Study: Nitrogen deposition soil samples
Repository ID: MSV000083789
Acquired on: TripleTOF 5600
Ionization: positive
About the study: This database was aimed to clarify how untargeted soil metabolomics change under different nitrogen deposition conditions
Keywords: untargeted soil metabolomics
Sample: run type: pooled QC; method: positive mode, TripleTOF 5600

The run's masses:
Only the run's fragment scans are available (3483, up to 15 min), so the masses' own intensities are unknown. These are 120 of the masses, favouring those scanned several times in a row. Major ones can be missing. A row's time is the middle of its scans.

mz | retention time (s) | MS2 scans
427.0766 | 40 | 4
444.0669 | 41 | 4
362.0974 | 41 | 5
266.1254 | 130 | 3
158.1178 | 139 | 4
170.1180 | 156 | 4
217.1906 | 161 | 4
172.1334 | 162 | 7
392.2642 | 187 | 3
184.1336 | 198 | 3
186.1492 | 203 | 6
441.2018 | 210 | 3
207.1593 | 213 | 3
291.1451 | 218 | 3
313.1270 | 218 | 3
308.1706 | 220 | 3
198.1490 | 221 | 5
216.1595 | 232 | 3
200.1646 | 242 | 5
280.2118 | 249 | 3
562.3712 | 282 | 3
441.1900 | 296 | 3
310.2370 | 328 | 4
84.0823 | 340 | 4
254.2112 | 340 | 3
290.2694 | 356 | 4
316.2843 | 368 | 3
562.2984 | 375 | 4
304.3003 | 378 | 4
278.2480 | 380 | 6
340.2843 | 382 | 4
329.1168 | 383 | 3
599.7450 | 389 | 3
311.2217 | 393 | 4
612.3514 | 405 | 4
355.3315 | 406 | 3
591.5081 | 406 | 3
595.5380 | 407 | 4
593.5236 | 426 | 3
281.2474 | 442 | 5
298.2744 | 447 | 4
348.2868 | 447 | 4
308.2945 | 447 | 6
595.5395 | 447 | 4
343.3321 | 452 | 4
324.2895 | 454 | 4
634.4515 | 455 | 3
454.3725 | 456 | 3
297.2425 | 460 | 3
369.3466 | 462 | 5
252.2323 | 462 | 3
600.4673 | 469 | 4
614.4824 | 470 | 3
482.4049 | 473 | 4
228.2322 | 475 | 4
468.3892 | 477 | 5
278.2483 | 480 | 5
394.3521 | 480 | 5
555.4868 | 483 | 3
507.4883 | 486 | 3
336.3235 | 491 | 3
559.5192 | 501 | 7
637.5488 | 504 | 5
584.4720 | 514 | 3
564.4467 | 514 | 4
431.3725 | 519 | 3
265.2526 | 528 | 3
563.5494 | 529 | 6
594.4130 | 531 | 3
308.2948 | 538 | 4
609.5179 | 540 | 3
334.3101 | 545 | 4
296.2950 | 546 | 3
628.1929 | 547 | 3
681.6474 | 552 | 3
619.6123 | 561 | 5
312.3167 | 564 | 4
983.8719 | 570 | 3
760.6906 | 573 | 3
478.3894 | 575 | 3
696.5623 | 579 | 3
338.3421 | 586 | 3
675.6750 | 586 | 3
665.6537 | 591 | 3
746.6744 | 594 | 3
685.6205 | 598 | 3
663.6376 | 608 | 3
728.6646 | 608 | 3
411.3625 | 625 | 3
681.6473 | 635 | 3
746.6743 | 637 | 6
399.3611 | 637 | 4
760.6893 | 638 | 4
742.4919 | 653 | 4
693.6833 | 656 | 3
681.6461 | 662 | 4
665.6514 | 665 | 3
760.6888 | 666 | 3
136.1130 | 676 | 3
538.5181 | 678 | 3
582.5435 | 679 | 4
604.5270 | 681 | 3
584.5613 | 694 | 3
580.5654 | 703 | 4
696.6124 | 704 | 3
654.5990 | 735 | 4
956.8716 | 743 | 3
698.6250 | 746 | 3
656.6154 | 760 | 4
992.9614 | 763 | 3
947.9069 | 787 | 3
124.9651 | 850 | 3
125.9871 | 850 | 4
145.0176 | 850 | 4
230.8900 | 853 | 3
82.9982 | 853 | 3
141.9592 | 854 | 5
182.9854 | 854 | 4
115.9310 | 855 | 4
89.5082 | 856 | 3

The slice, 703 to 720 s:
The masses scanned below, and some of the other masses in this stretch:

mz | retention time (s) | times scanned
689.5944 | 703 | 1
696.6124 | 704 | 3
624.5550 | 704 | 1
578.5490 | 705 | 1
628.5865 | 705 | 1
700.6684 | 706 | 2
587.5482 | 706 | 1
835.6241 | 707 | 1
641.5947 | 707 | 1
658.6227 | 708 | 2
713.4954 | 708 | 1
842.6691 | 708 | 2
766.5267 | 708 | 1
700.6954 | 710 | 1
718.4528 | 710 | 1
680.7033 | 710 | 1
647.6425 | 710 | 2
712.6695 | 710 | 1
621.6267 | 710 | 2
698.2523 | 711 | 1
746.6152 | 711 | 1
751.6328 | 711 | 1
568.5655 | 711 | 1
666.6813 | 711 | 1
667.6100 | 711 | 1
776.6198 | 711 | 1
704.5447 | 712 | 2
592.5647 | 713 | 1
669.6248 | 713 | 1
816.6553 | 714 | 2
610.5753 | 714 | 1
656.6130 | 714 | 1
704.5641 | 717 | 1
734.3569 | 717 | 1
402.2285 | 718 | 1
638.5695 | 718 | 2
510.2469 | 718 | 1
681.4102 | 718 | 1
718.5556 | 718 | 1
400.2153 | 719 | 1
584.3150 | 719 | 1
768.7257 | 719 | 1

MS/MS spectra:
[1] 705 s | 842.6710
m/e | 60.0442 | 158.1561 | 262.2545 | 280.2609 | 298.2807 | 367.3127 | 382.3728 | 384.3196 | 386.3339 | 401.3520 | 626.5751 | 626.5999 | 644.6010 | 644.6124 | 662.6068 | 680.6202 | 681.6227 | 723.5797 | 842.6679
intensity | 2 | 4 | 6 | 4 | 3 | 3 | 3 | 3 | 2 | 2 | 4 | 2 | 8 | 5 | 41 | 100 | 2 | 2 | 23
Tentatively the lipid HexCer 42:2;O4 (C48H91NO10, [M+H]+). (p = 0.54).
Fragment ions: m/z 158.1561 C9H20NO+; m/z 262.2545 C18H32N+; m/z 626.5751 C38H76NO5+; m/z 644.6010 C42H78NO3+; m/z 644.6124 C46H78N+; m/z 662.6068 C42H80NO4+; m/z 680.6202 C42H82NO5+; m/z 842.6679 C48H92NO10+ precursor

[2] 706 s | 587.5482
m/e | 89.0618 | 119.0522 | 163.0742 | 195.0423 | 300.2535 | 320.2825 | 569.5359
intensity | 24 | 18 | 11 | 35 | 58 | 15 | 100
Neutral losses: H2O to 569.5359. Small ions: 89.0618 C4H9O2+. Often a marker: 89.0618 (polyethylene glycol unit); isomers are possible.

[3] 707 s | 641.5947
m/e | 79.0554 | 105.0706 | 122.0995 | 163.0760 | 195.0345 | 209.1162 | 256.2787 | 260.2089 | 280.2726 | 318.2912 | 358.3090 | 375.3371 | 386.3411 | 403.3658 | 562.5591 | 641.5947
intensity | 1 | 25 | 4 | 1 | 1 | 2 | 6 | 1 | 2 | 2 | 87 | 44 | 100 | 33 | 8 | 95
Ion C42H77N2O2+, likely [M+H]+ of C42H76N2O2; structure open. (p = 0.88).
Structure candidates for C42H76N2O2 [M+H]+, most likely first: 21% CCCCCCCCCCCCCCCCCC(=O)NCc1cccc(CNC(=O)CCCCCCCCCCCCCCC)c1 (in silico); 79% none of these
Fragment ions: m/z 105.0706 C8H9+; m/z 358.3090 C24H40NO+; m/z 375.3371 C24H43N2O+; m/z 386.3411 C26H44NO+; m/z 403.3658 C26H47N2O+; m/z 562.5591 C37H72NO2+ (loss of C5H5N); m/z 641.5947 C42H77N2O2+ precursor

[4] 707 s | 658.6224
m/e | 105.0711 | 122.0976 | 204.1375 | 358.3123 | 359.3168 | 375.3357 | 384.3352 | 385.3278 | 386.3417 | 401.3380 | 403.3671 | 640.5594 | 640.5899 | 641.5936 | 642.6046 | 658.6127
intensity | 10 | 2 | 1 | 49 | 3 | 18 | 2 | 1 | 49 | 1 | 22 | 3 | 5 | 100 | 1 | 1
Elutes with scan 3, and together they fit one molecule, C42H76N2O2, as [M+H]+ there and [M+NH4]+ here. So this ion is probably C42H80N3O2+.
Structure candidates for C42H76N2O2 [M+NH4]+, most likely first: 20% CCCCCCCCCCCCCCCCCC(=O)NCc1cccc(CNC(=O)CCCCCCCCCCCCCCC)c1 (in silico); 80% none of these
Fragment ions: m/z 105.0711 C8H9+; m/z 358.3123 C24H40NO+; m/z 375.3357 C24H43N2O+; m/z 386.3417 C26H44NO+; m/z 403.3671 C26H47N2O+; m/z 641.5936 C42H77N2O2+ (loss of NH3)

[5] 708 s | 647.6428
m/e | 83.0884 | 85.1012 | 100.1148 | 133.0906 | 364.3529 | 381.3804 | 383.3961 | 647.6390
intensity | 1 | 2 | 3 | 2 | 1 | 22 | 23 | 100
Ion formula probably C42H83N2O2+. A better scan would help confirm this.

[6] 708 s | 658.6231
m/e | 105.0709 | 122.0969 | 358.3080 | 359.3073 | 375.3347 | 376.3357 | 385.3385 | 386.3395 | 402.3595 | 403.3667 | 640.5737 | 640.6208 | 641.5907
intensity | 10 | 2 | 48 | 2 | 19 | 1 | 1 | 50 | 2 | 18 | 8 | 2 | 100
Comes out with scan 3, and together they fit one molecule, C42H76N2O2, as [M+H]+ there and [M+NH4]+ here. The ion is then C42H80N3O2+.
Structure candidates for C42H76N2O2 [M+NH4]+, most likely first: 20% CCCCCCCCCCCCCCCCCC(=O)NCc1cccc(CNC(=O)CCCCCCCCCCCCCCC)c1 (in silico); 80% none of these
Fragment ions: m/z 105.0709 C8H9+; m/z 358.3080 C24H40NO+; m/z 375.3347 C24H43N2O+; m/z 386.3395 C26H44NO+; m/z 403.3667 C26H47N2O+

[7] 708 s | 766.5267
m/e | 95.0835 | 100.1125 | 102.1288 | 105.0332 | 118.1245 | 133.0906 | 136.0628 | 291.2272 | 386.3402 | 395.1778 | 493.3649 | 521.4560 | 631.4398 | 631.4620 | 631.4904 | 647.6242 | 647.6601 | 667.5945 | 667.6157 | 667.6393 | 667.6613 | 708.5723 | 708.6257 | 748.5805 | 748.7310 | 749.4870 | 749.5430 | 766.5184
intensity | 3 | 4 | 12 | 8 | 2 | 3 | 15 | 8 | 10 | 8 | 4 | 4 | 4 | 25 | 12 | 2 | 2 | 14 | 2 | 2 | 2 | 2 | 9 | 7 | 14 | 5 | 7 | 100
Small ions: 118.1245 C6H16NO+, 102.1288 C6H16N+, 100.1125 C6H14N+.

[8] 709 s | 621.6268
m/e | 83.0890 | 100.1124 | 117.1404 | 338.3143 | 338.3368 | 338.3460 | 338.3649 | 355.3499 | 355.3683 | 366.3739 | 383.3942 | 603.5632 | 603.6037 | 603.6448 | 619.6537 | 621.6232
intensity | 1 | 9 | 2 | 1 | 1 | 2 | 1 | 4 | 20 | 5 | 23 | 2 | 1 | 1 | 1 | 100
Ion C40H81N2O2+, likely [M+H]+ of C40H80N2O2; structure open. (p = 0.98).
Structure candidates for C40H80N2O2 [M+H]+, most likely first: 19% CCCCCCCCCCCCCCCCCC(=O)NCCCCCCNC(=O)CCCCCCCCCCCCCCC (in silico); 7% N-[(5R)-5-(hexadecanoylamino)hexyl]octadecanamide, CCCCCCCCCCCCCCCCCC(=O)NCCCCC(C)NC(=O)CCCCCCCCCCCCCCC; 4% N-[(2R)-6-(hexadecanoylamino)hexan-2-yl]octadecanamide, CCCCCCCCCCCCCCCCCC(=O)NC(C)CCCCNC(=O)CCCCCCCCCCCCCCC; 70% none of these
Fragment ions: m/z 100.1124 C6H14N+; m/z 117.1404 C6H17N2+; m/z 338.3460 C22H44NO+; m/z 355.3683 C22H47N2O+; m/z 366.3739 C24H48NO+

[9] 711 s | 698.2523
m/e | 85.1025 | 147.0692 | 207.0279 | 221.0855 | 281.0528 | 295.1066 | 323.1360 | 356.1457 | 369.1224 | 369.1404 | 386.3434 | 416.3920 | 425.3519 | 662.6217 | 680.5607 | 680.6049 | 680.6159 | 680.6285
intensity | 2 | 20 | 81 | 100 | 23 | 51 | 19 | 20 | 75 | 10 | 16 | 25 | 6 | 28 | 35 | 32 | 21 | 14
Reads as siloxane background ion. (p = 0.95)

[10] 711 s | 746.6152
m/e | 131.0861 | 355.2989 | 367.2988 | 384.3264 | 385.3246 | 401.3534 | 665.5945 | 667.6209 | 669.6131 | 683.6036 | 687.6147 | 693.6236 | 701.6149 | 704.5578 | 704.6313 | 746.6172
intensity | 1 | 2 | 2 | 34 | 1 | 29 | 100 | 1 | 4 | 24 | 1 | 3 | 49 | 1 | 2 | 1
Tentative formulas, best first: C41H85N3O6P+, score 0.10.

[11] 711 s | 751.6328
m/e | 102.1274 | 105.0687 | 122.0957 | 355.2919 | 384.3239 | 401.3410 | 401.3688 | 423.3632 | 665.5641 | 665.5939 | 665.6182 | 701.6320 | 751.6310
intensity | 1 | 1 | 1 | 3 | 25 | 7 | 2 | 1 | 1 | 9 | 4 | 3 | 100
Tentative formulas, best first: C41H88N2O7P+, score 0.14.

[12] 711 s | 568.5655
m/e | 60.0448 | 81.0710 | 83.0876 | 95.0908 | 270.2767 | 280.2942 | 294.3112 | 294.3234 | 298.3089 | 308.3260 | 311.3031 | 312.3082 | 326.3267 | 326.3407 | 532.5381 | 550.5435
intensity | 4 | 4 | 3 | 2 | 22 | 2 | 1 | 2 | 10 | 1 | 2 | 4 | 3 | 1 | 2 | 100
Composition C36H74NO3+; not identified further. A better scan would help confirm this. Some main peaks are unassigned, so the spectrum may be mixed.

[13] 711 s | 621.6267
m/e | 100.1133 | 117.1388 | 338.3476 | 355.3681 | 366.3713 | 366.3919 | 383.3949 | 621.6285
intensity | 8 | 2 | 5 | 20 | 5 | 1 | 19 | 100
Ion C40H81N2O2+, likely [M+H]+ of C40H80N2O2; structure open. (p = 0.99).
Structure candidates for C40H80N2O2 [M+H]+, most likely first: 19% CCCCCCCCCCCCCCCCCC(=O)NCCCCCCNC(=O)CCCCCCCCCCCCCCC (in silico); 7% N-[(5R)-5-(hexadecanoylamino)hexyl]octadecanamide, CCCCCCCCCCCCCCCCCC(=O)NCCCCC(C)NC(=O)CCCCCCCCCCCCCCC; 4% N-[(2R)-6-(hexadecanoylamino)hexan-2-yl]octadecanamide, CCCCCCCCCCCCCCCCCC(=O)NC(C)CCCCNC(=O)CCCCCCCCCCCCCCC; 70% none of these
Fragment ions: m/z 100.1133 C6H14N+; m/z 117.1388 C6H17N2+; m/z 355.3681 C22H47N2O+; m/z 366.3713 C24H48NO+; m/z 621.6285 C40H81N2O2+ precursor

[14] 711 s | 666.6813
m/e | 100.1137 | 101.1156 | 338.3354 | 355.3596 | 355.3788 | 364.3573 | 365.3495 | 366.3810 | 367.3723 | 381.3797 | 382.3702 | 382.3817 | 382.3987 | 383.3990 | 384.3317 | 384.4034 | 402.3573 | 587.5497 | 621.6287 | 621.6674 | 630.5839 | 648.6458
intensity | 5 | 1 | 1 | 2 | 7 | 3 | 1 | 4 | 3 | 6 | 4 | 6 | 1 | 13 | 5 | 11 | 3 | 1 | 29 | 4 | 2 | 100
Tentative formulas, best first: C43H88NO3+, score 0.15. Neutral losses: C2H7N to 621.6287. Small ions: 100.1137 C6H14N+.

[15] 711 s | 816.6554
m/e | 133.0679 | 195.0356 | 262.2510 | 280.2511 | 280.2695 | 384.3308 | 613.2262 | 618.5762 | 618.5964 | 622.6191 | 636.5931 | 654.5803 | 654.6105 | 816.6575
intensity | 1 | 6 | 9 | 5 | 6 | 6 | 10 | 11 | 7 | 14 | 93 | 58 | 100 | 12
Tentatively the lipid HexCer 40:1;O4 (C46H89NO10, [M+H]+). (p = 0.61).
Fragment ions: m/z 262.2510 C18H32N+; m/z 384.3308 C26H42NO+; m/z 618.5964 C44H76N+; m/z 622.6191 C40H80NO3+; m/z 636.5931 C40H78NO4+; m/z 654.5803 C43H76NO3+; m/z 654.6105 C40H80NO5+; m/z 816.6575 C46H90NO10+ precursor

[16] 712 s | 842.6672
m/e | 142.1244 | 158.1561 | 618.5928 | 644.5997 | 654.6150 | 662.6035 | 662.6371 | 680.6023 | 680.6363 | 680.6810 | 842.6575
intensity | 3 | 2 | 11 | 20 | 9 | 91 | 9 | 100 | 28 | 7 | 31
Tentatively the lipid HexCer 42:2;O4 (C48H91NO10, [M+H]+). (p = 0.57).
Fragment ions: m/z 644.5997 C42H78NO3+; m/z 680.6023 C45H78NO3+; m/z 680.6363 C46H82NO2+

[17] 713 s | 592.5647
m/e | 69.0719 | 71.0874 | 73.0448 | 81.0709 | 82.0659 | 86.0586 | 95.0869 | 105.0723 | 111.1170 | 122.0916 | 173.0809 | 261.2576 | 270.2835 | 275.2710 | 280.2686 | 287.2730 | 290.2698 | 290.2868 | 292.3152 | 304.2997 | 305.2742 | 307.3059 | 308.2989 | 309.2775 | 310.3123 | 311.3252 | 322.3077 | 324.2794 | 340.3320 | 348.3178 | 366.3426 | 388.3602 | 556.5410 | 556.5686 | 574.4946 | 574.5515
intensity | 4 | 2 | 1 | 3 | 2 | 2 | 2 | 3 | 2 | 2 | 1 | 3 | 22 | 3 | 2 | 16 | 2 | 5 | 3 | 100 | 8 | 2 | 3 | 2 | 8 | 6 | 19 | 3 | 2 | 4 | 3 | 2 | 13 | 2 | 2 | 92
Composition C38H74NO3+; not identified further. (p = 0.99). Class: Sphingolipids.
Fragment ions: m/z 287.2730 C21H35+; m/z 290.2868 C20H36N+; m/z 304.2997 C21H38N+; m/z 310.3123 C20H40NO+; m/z 322.3077 C21H40NO+; m/z 556.5410 C38H70NO+ (loss of 2 H2O); m/z 574.5515 C38H72NO2+ (loss of H2O)

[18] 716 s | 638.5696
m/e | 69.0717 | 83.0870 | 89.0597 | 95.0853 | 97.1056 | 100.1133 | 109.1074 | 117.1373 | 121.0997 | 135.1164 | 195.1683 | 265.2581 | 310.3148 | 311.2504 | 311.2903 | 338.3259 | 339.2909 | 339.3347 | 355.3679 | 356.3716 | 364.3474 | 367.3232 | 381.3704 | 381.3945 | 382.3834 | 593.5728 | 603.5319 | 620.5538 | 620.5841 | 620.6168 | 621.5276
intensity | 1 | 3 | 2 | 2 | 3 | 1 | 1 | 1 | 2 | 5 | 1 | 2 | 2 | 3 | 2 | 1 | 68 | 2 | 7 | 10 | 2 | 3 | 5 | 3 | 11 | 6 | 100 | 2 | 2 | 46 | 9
Level 3: DG 18:1_18:1 | C39H72O5 | [M+NH4]+.
Fragment ions: m/z 135.1164 C10H15+; m/z 339.2909 C21H39O3+; m/z 381.3704 C25H49O2+; m/z 603.5319 C39H71O4+ (loss of H2O + NH3)

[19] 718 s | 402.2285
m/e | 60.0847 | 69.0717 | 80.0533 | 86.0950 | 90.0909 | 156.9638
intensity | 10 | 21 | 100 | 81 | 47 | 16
Small ions: 90.0909 C4H12NO+, 86.0950 C5H12N+, 69.0717 C5H9+. Often a marker: 86.0950 (leucine or isoleucine immonium); isomers are possible.

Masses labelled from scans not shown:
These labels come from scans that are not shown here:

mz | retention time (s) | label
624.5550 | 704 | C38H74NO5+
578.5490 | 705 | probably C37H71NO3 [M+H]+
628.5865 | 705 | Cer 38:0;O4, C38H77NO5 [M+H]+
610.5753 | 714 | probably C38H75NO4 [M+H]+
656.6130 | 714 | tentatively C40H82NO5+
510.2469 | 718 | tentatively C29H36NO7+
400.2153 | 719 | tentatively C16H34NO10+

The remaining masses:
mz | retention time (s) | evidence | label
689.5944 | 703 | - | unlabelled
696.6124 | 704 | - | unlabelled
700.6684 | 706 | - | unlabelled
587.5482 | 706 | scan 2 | unlabelled
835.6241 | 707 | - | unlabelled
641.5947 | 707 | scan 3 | probably C42H76N2O2 [M+H]+
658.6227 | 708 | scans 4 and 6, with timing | probably [M+NH4]+ of the molecule that gives 641.5947 (C42H76N2O2)
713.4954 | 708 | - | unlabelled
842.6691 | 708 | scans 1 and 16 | tentatively HexCer 42:2;O4, C48H91NO10 [M+H]+
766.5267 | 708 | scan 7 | unlabelled
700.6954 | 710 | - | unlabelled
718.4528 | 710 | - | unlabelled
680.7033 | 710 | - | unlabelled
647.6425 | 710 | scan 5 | tentatively C42H83N2O2+
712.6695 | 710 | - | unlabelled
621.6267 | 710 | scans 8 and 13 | probably C40H80N2O2 [M+H]+
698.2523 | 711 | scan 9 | probably a siloxane background ion
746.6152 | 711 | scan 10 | unlabelled
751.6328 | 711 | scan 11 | unlabelled
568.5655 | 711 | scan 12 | probably C36H74NO3+ (the spectrum may be mixed)
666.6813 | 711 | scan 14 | unlabelled
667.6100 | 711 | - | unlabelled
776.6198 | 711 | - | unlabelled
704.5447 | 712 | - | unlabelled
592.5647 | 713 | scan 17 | C38H74NO3+
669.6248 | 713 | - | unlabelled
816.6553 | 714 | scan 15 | tentatively HexCer 40:1;O4, C46H89NO10 [M+H]+
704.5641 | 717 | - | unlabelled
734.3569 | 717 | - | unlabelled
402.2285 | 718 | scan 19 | unlabelled
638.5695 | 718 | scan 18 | DG 18:1_18:1, C39H72O5 [M+NH4]+
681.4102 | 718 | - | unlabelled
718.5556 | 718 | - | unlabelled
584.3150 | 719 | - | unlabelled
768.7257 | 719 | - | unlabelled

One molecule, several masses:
- At 707 s, 2 masses probably come from one molecule, C42H76N2O2: 641.5947 [M+H]+ and 658.6227 [M+NH4]+.